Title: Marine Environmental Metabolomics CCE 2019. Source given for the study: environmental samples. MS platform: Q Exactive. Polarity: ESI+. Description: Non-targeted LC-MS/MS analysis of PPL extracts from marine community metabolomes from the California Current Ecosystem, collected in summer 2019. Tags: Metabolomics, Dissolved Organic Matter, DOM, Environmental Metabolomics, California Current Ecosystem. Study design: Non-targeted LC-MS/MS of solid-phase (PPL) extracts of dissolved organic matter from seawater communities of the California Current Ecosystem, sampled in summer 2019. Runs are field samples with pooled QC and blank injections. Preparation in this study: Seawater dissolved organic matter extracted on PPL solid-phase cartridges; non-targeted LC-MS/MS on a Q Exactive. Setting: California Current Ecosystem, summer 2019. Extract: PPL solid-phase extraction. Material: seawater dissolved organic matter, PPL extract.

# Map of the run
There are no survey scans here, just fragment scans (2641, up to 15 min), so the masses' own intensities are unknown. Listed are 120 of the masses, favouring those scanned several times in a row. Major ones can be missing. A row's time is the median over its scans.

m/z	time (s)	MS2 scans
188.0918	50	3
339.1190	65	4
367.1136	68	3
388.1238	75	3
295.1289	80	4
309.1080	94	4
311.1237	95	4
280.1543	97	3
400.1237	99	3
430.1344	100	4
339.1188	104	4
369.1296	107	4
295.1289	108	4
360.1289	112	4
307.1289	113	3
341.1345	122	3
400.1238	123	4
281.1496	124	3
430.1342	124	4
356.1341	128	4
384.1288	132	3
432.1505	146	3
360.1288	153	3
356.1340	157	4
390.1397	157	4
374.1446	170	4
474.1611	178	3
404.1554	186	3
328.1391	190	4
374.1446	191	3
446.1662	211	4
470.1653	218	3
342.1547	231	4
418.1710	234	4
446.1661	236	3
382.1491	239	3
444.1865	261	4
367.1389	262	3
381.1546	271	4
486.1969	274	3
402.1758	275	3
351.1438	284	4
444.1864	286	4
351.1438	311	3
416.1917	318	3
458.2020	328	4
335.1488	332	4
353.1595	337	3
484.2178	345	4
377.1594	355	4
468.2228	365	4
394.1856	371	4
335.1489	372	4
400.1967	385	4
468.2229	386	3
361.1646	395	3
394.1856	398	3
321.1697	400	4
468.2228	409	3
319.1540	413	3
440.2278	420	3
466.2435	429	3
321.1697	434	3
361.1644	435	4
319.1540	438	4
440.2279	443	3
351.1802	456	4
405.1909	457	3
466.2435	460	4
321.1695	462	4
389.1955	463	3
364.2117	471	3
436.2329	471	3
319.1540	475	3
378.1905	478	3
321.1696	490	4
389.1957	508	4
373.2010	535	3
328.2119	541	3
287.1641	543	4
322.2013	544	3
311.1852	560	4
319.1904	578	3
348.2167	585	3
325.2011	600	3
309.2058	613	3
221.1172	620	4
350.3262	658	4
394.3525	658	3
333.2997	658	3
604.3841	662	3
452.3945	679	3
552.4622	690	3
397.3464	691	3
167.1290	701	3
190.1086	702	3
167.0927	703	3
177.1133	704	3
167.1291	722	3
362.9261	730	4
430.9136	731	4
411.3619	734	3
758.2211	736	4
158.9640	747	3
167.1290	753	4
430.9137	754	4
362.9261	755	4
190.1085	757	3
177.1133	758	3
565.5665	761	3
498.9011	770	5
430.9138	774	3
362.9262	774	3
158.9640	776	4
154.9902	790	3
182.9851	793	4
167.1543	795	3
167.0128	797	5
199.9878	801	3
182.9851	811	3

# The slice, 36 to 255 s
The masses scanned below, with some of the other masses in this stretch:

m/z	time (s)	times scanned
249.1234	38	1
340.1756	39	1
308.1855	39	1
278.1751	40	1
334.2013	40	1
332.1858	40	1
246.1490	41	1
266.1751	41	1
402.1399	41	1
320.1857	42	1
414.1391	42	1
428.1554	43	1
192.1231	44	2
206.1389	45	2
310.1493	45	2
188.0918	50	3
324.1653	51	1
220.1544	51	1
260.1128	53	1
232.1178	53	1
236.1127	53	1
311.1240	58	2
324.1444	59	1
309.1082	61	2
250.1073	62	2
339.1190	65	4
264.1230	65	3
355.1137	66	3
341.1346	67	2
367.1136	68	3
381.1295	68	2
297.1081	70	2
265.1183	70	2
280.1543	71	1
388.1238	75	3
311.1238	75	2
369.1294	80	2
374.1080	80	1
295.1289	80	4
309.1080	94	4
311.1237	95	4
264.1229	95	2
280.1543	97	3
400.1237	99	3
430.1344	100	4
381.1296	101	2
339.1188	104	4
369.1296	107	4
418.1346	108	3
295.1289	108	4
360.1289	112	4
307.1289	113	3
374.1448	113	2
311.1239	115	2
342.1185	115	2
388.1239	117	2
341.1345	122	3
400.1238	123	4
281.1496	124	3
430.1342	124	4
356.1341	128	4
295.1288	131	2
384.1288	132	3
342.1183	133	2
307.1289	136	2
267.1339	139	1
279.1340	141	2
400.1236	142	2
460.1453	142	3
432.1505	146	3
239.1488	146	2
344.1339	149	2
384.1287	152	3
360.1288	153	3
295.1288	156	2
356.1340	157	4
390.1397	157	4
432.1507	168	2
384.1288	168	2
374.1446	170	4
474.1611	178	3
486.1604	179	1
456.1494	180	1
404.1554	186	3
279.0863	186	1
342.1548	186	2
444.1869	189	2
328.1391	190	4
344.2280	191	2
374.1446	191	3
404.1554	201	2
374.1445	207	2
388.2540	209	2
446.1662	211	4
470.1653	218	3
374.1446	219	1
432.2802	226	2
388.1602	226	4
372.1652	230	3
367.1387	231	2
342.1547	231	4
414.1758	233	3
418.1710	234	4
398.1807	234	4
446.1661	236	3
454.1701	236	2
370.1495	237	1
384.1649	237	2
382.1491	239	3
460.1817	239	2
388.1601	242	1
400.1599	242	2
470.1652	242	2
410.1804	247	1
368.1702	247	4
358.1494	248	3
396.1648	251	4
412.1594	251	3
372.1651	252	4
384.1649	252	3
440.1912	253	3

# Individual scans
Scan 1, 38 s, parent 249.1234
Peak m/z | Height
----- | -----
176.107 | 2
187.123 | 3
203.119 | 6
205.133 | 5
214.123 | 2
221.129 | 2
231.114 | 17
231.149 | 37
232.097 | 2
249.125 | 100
Neutral losses: H2O to 231.114, CH2O2 to 203.119. Tentative composition C13H17N2O3+.

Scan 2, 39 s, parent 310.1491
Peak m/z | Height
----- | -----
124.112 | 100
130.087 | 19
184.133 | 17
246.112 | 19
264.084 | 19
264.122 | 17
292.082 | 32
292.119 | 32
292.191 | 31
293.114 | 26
Neutral losses: C6H12O6 to 130.087. Composition C12H24NO8+; not identified further. This scan alone may not settle the call.

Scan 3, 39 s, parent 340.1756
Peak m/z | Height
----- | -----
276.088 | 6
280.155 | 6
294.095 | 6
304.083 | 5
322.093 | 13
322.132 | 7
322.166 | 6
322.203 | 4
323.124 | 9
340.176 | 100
Neutral losses: H2O to 322.166, C2H4O2 to 280.155. Tentative composition C17H26NO6+. This ion alone may not settle the call.

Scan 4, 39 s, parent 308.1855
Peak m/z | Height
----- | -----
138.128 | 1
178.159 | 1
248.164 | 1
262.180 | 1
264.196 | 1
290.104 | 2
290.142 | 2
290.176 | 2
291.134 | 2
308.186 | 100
Neutral losses: H2O to 290.176, CO2 to 264.196, C2H4O2 to 248.164. Tentative composition C17H26NO4+.

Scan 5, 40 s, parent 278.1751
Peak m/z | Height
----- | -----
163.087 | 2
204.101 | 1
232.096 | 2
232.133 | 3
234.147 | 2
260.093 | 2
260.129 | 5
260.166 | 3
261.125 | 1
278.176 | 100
Neutral losses: H2O to 260.166. Tentative composition C16H24NO3+.

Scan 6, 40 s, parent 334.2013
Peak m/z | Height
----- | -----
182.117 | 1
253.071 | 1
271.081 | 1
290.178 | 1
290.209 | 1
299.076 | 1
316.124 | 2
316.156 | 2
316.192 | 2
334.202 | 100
Neutral losses: H2O to 316.192. Composition C19H28NO4+; not identified further.

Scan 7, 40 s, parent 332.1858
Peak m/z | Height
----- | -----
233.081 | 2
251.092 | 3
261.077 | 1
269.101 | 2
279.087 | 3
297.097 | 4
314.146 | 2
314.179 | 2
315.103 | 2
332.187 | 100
Tentative composition C19H26NO4+. This ion alone may not settle the call.

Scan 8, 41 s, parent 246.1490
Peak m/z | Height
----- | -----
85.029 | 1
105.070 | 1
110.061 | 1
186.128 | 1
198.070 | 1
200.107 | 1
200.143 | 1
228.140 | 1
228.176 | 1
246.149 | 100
Composition C15H20NO2+; not identified further.

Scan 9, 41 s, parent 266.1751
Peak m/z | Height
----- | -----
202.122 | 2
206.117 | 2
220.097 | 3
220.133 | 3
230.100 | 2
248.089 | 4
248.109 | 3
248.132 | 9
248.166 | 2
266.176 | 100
Neutral losses: H2O to 248.166, C2H6O to 220.133. Composition C15H24NO3+; not identified further.

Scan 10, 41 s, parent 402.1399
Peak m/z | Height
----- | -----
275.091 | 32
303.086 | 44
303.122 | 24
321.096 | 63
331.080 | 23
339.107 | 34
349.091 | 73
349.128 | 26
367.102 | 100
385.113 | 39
Composition C17H24NO10+; not identified further. This scan alone may not settle the call.

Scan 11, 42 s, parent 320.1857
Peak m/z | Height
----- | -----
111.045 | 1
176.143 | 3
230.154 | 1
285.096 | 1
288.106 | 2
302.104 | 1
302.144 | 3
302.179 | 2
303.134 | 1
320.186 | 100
Ion C18H26NO4+, likely [M+H]+ of C18H25NO4; structure open.
Structure candidates for C18H25NO4 [M+H]+, most likely first: CC1=CC2(CCCCN3C(C4CC(C)C(=O)O4)CCC32)OC1=O 11%; none of these 89%

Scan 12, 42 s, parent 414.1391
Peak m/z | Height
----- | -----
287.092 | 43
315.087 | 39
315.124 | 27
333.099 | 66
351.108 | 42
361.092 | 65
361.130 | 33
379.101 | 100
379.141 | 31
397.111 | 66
Ion C18H24NO10+, likely [M+NH4]+ of C18H20O10; structure open.

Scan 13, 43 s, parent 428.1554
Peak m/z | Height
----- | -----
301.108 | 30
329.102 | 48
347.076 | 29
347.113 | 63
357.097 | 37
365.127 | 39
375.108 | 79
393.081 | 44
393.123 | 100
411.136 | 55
Ion C19H26NO10+, likely [M+NH4]+ of C19H22O10; structure open.

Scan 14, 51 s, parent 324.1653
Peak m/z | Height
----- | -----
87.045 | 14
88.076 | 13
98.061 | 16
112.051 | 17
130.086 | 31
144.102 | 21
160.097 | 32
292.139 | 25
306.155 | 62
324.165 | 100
Neutral losses: H2O to 306.155, CH4O to 292.139, C6H12O6 to 144.102. Ion C13H26NO8+, likely [M+H]+ of C13H25NO8; structure open. This scan alone may not settle the call.

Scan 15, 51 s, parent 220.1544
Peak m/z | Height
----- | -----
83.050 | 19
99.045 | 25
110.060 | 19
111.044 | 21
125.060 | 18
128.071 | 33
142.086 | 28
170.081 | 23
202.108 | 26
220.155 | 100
Ion C10H22NO4+, likely [M+H]+ of C10H21NO4; structure open.

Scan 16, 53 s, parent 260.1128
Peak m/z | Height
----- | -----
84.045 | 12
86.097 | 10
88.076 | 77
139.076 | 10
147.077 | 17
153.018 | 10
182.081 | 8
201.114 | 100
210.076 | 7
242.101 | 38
Tentative composition C11H18NO6+.

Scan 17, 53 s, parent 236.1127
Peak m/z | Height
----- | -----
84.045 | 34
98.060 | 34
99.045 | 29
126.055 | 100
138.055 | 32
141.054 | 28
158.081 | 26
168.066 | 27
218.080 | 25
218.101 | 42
Ion C9H18NO6+, likely [M+H]+ of C9H17NO6; structure open. Likely class: Organooxygen compounds.

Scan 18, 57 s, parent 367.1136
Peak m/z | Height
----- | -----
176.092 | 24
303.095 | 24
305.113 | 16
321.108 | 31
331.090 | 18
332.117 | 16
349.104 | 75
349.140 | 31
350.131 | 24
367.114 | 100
Composition C16H19N2O8+; not identified further.

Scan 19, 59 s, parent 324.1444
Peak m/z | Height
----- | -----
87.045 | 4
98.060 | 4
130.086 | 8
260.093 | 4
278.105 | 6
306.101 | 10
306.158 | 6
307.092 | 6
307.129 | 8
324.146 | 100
By mass alone: 98.060 C5H8NO+, 87.045 C4H7O2+. No confident formula. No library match.

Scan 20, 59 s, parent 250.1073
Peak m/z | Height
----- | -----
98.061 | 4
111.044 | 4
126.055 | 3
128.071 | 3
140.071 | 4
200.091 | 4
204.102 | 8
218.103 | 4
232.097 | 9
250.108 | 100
Neutral losses: H2O to 232.097, CH2O2 to 204.102. Composition C13H16NO4+; not identified further.

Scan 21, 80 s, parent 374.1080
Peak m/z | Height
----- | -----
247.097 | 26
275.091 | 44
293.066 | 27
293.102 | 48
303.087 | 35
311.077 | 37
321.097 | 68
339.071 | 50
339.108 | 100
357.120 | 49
Neutral losses: H2O + NH3 to 339.071. Ion C15H20NO10+, likely [M+NH4]+ of C15H16O10; structure open.

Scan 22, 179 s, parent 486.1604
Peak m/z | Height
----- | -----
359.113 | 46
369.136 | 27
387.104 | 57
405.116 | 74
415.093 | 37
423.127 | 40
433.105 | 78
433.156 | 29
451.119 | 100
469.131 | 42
Composition C21H28NO12+; not identified further.

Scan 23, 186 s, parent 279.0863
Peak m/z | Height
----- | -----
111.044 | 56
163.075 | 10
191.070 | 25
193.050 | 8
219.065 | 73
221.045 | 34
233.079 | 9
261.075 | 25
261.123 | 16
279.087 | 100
Composition C14H15O6+; not identified further.

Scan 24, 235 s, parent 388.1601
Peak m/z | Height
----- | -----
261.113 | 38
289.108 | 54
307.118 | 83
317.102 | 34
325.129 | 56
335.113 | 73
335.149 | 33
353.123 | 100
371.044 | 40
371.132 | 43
Ion C17H26NO9+, likely [M+NH4]+ of C17H22O9; structure open. Likely class: Prenol lipids.

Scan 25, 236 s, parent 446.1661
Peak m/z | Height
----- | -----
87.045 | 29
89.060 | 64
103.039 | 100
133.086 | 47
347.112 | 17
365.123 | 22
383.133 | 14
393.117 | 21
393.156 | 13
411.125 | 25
Ion C19H28NO11+, likely [M+NH4]+ of C19H24O11; structure open.

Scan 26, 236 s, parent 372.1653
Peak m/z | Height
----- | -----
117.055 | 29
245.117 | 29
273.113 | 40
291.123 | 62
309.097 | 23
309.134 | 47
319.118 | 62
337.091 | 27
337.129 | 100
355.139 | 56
Ion C17H26NO8+, likely [M+NH4]+ of C17H22O8; structure open.

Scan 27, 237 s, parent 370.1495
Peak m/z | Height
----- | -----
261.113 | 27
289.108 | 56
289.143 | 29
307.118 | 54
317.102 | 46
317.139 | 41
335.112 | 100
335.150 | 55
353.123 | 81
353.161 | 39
Composition C17H24NO8+; not identified further.

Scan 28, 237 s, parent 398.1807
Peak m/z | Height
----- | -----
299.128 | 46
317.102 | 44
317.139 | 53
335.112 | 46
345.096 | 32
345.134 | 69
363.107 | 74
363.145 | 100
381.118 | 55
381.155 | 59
Ion C19H28NO8+, likely [M+NH4]+ of C19H24O8; structure open.

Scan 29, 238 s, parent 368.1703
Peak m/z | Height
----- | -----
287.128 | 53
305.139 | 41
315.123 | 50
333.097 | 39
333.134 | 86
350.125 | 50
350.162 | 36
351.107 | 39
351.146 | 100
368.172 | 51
Composition C18H26NO7+; not identified further.

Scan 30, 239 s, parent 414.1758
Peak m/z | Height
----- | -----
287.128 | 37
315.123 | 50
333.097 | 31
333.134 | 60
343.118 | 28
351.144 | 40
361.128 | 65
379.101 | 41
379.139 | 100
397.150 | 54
Ion C19H28NO9+, likely [M+NH4]+ of C19H24O9; structure open.

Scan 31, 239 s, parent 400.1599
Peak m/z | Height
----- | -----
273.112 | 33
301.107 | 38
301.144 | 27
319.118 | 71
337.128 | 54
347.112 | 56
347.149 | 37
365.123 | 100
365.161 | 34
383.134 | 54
Ion C18H26NO9+, likely [M+NH4]+ of C18H22O9; structure open.

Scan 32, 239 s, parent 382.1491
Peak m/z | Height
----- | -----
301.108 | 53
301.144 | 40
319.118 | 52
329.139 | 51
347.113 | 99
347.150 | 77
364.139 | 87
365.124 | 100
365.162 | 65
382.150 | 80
Composition C18H24NO8+; not identified further.

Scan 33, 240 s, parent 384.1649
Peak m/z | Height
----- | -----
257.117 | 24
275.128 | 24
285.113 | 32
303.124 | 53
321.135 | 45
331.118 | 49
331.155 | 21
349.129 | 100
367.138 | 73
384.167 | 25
Ion C18H26NO8+, likely [M+NH4]+ of C18H22O8; structure open.

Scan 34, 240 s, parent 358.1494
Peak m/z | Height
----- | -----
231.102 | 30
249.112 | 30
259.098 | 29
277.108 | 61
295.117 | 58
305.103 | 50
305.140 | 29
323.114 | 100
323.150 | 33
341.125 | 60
Ion C16H24NO8+, likely [M+NH4]+ of C16H20O8; structure open.

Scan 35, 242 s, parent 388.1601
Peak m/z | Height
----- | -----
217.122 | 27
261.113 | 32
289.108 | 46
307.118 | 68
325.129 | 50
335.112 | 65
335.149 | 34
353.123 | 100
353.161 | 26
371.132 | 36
Ion C17H26NO9+, likely [M+NH4]+ of C17H22O9; structure open. Likely class: Prenol lipids.

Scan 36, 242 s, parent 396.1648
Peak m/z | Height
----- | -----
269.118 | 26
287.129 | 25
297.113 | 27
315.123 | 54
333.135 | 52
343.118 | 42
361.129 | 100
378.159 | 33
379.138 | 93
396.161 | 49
Ion C19H26NO8+, likely [M+NH4]+ of C19H22O8; structure open.

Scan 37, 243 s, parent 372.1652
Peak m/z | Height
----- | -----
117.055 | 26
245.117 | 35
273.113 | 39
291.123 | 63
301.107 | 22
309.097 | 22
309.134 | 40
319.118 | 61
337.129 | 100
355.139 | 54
Ion C17H26NO8+, likely [M+NH4]+ of C17H22O8; structure open.

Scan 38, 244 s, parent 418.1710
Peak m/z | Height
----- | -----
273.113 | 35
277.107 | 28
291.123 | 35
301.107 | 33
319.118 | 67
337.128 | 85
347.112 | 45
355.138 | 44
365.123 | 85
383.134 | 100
Ion C18H28NO10+, likely [M+NH4]+ of C18H24O10; structure open.

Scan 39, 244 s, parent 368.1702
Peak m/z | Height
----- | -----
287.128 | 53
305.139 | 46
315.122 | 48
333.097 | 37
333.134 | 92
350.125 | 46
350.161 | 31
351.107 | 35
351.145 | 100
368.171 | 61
Composition C18H26NO7+; not identified further.

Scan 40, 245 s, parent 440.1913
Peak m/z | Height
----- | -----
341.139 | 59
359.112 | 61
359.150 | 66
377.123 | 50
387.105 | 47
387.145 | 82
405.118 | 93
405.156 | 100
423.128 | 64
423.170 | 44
Ion C21H30NO9+, likely [M+NH4]+ of C21H26O9; structure open.

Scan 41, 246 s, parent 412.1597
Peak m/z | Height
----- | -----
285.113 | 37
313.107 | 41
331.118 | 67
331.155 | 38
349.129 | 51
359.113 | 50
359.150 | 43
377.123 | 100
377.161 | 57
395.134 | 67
Composition C19H26NO9+; not identified further.

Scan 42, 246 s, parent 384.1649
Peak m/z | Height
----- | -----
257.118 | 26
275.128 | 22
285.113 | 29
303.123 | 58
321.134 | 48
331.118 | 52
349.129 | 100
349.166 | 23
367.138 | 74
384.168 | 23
Ion C18H26NO8+, likely [M+NH4]+ of C18H22O8; structure open.

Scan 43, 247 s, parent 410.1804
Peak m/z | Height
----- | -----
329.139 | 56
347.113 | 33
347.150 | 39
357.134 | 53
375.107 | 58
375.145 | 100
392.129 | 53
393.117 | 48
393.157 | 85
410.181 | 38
Composition C20H28NO8+; not identified further.

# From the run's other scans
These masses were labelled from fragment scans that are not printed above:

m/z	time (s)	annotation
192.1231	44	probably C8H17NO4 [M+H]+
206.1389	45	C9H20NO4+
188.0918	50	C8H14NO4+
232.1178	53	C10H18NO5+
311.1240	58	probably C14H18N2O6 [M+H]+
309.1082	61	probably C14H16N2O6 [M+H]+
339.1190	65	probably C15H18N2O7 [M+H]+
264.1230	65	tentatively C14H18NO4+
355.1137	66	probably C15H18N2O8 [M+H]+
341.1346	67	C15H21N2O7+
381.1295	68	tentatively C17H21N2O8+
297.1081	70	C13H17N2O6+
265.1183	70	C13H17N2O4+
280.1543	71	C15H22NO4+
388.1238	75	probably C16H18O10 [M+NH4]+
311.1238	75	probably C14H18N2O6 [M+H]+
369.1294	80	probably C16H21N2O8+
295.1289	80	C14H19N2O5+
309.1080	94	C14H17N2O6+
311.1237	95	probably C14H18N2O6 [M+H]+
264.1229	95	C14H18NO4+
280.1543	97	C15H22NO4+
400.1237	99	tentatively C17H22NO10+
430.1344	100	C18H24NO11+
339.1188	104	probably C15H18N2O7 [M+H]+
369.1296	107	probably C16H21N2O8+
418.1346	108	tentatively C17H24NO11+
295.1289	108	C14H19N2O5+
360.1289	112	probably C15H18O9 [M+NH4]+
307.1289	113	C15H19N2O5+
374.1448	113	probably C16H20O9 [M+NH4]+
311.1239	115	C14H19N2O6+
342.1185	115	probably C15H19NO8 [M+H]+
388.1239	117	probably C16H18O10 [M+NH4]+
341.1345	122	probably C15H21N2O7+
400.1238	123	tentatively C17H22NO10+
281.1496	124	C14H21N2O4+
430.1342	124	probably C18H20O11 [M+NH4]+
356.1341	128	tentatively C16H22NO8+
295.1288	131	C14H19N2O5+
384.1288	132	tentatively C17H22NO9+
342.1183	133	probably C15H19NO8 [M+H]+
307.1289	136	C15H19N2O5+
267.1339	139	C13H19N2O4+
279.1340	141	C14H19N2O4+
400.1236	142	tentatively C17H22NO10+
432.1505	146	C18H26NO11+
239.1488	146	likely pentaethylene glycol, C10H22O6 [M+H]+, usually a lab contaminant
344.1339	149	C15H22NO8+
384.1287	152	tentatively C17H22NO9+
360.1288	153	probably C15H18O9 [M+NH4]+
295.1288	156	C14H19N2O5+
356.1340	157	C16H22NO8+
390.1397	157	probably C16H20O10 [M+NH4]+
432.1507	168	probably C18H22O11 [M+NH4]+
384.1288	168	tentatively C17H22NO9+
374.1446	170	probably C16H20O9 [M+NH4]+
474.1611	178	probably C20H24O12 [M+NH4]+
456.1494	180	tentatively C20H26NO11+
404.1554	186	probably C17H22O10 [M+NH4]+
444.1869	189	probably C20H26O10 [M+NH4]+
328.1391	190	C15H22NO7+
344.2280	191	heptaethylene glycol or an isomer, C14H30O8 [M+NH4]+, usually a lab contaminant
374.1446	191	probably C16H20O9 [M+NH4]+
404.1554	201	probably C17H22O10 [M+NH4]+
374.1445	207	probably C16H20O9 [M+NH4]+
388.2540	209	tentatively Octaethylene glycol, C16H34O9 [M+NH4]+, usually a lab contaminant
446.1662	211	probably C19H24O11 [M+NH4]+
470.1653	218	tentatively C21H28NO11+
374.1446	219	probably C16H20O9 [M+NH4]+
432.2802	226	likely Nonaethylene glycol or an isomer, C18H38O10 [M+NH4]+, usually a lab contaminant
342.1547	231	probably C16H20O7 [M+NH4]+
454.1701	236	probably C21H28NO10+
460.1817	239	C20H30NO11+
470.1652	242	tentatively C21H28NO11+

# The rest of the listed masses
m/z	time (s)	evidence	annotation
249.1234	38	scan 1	tentatively C13H17N2O3+
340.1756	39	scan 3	tentatively C17H26NO6+
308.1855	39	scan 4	tentatively C17H26NO4+
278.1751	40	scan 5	tentatively C16H24NO3+
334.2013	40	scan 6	probably C19H28NO4+
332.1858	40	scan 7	tentatively C19H26NO4+
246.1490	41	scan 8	C15H20NO2+
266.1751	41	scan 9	probably C15H24NO3+
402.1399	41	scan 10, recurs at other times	probably C17H24NO10+ (perhaps background, or a peak's tail)
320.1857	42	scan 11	probably C18H25NO4 [M+H]+
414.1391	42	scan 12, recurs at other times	probably C18H20O10 [M+NH4]+ (perhaps background, or a peak's tail)
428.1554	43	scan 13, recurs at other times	probably C19H22O10 [M+NH4]+ (perhaps background, or a peak's tail)
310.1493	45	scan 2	probably C12H24NO8+
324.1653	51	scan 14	probably C13H25NO8 [M+H]+
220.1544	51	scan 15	probably C10H21NO4 [M+H]+
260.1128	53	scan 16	tentatively C11H18NO6+
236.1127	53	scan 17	probably C9H17NO6 [M+H]+
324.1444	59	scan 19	unknown
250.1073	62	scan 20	C13H16NO4+
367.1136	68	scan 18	C16H19N2O8+
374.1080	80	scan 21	probably C15H16O10 [M+NH4]+
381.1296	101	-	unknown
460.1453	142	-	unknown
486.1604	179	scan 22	probably C21H28NO12+
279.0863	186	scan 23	C14H15O6+
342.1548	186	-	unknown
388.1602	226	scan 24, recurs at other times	probably C17H22O9 [M+NH4]+ (perhaps background, or a peak's tail)
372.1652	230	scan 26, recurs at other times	probably C17H22O8 [M+NH4]+ (perhaps background, or a peak's tail)
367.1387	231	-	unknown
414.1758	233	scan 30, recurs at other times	probably C19H24O9 [M+NH4]+ (perhaps background, or a peak's tail)
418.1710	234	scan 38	probably C18H24O10 [M+NH4]+
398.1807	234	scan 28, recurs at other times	probably C19H24O8 [M+NH4]+ (perhaps background, or a peak's tail)
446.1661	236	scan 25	probably C19H24O11 [M+NH4]+
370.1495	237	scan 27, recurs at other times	C17H24NO8+ (perhaps background, or a peak's tail)
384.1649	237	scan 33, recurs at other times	probably C18H22O8 [M+NH4]+ (perhaps background, or a peak's tail)
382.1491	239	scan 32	C18H24NO8+
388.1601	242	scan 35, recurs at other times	probably C17H22O9 [M+NH4]+ (perhaps background, or a peak's tail)
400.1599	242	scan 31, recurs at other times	probably C18H22O9 [M+NH4]+ (perhaps background, or a peak's tail)
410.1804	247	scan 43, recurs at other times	C20H28NO8+ (perhaps background, or a peak's tail)
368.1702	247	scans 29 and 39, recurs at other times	C18H26NO7+ (perhaps background, or a peak's tail)
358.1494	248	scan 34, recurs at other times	probably C16H20O8 [M+NH4]+ (perhaps background, or a peak's tail)
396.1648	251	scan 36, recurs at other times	probably C19H22O8 [M+NH4]+ (perhaps background, or a peak's tail)
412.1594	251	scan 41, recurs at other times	C19H26NO9+ (perhaps background, or a peak's tail)
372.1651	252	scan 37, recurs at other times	probably C17H22O8 [M+NH4]+ (perhaps background, or a peak's tail)
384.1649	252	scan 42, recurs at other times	probably C18H22O8 [M+NH4]+ (perhaps background, or a peak's tail)
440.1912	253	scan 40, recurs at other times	probably C21H26O9 [M+NH4]+ (perhaps background, or a peak's tail)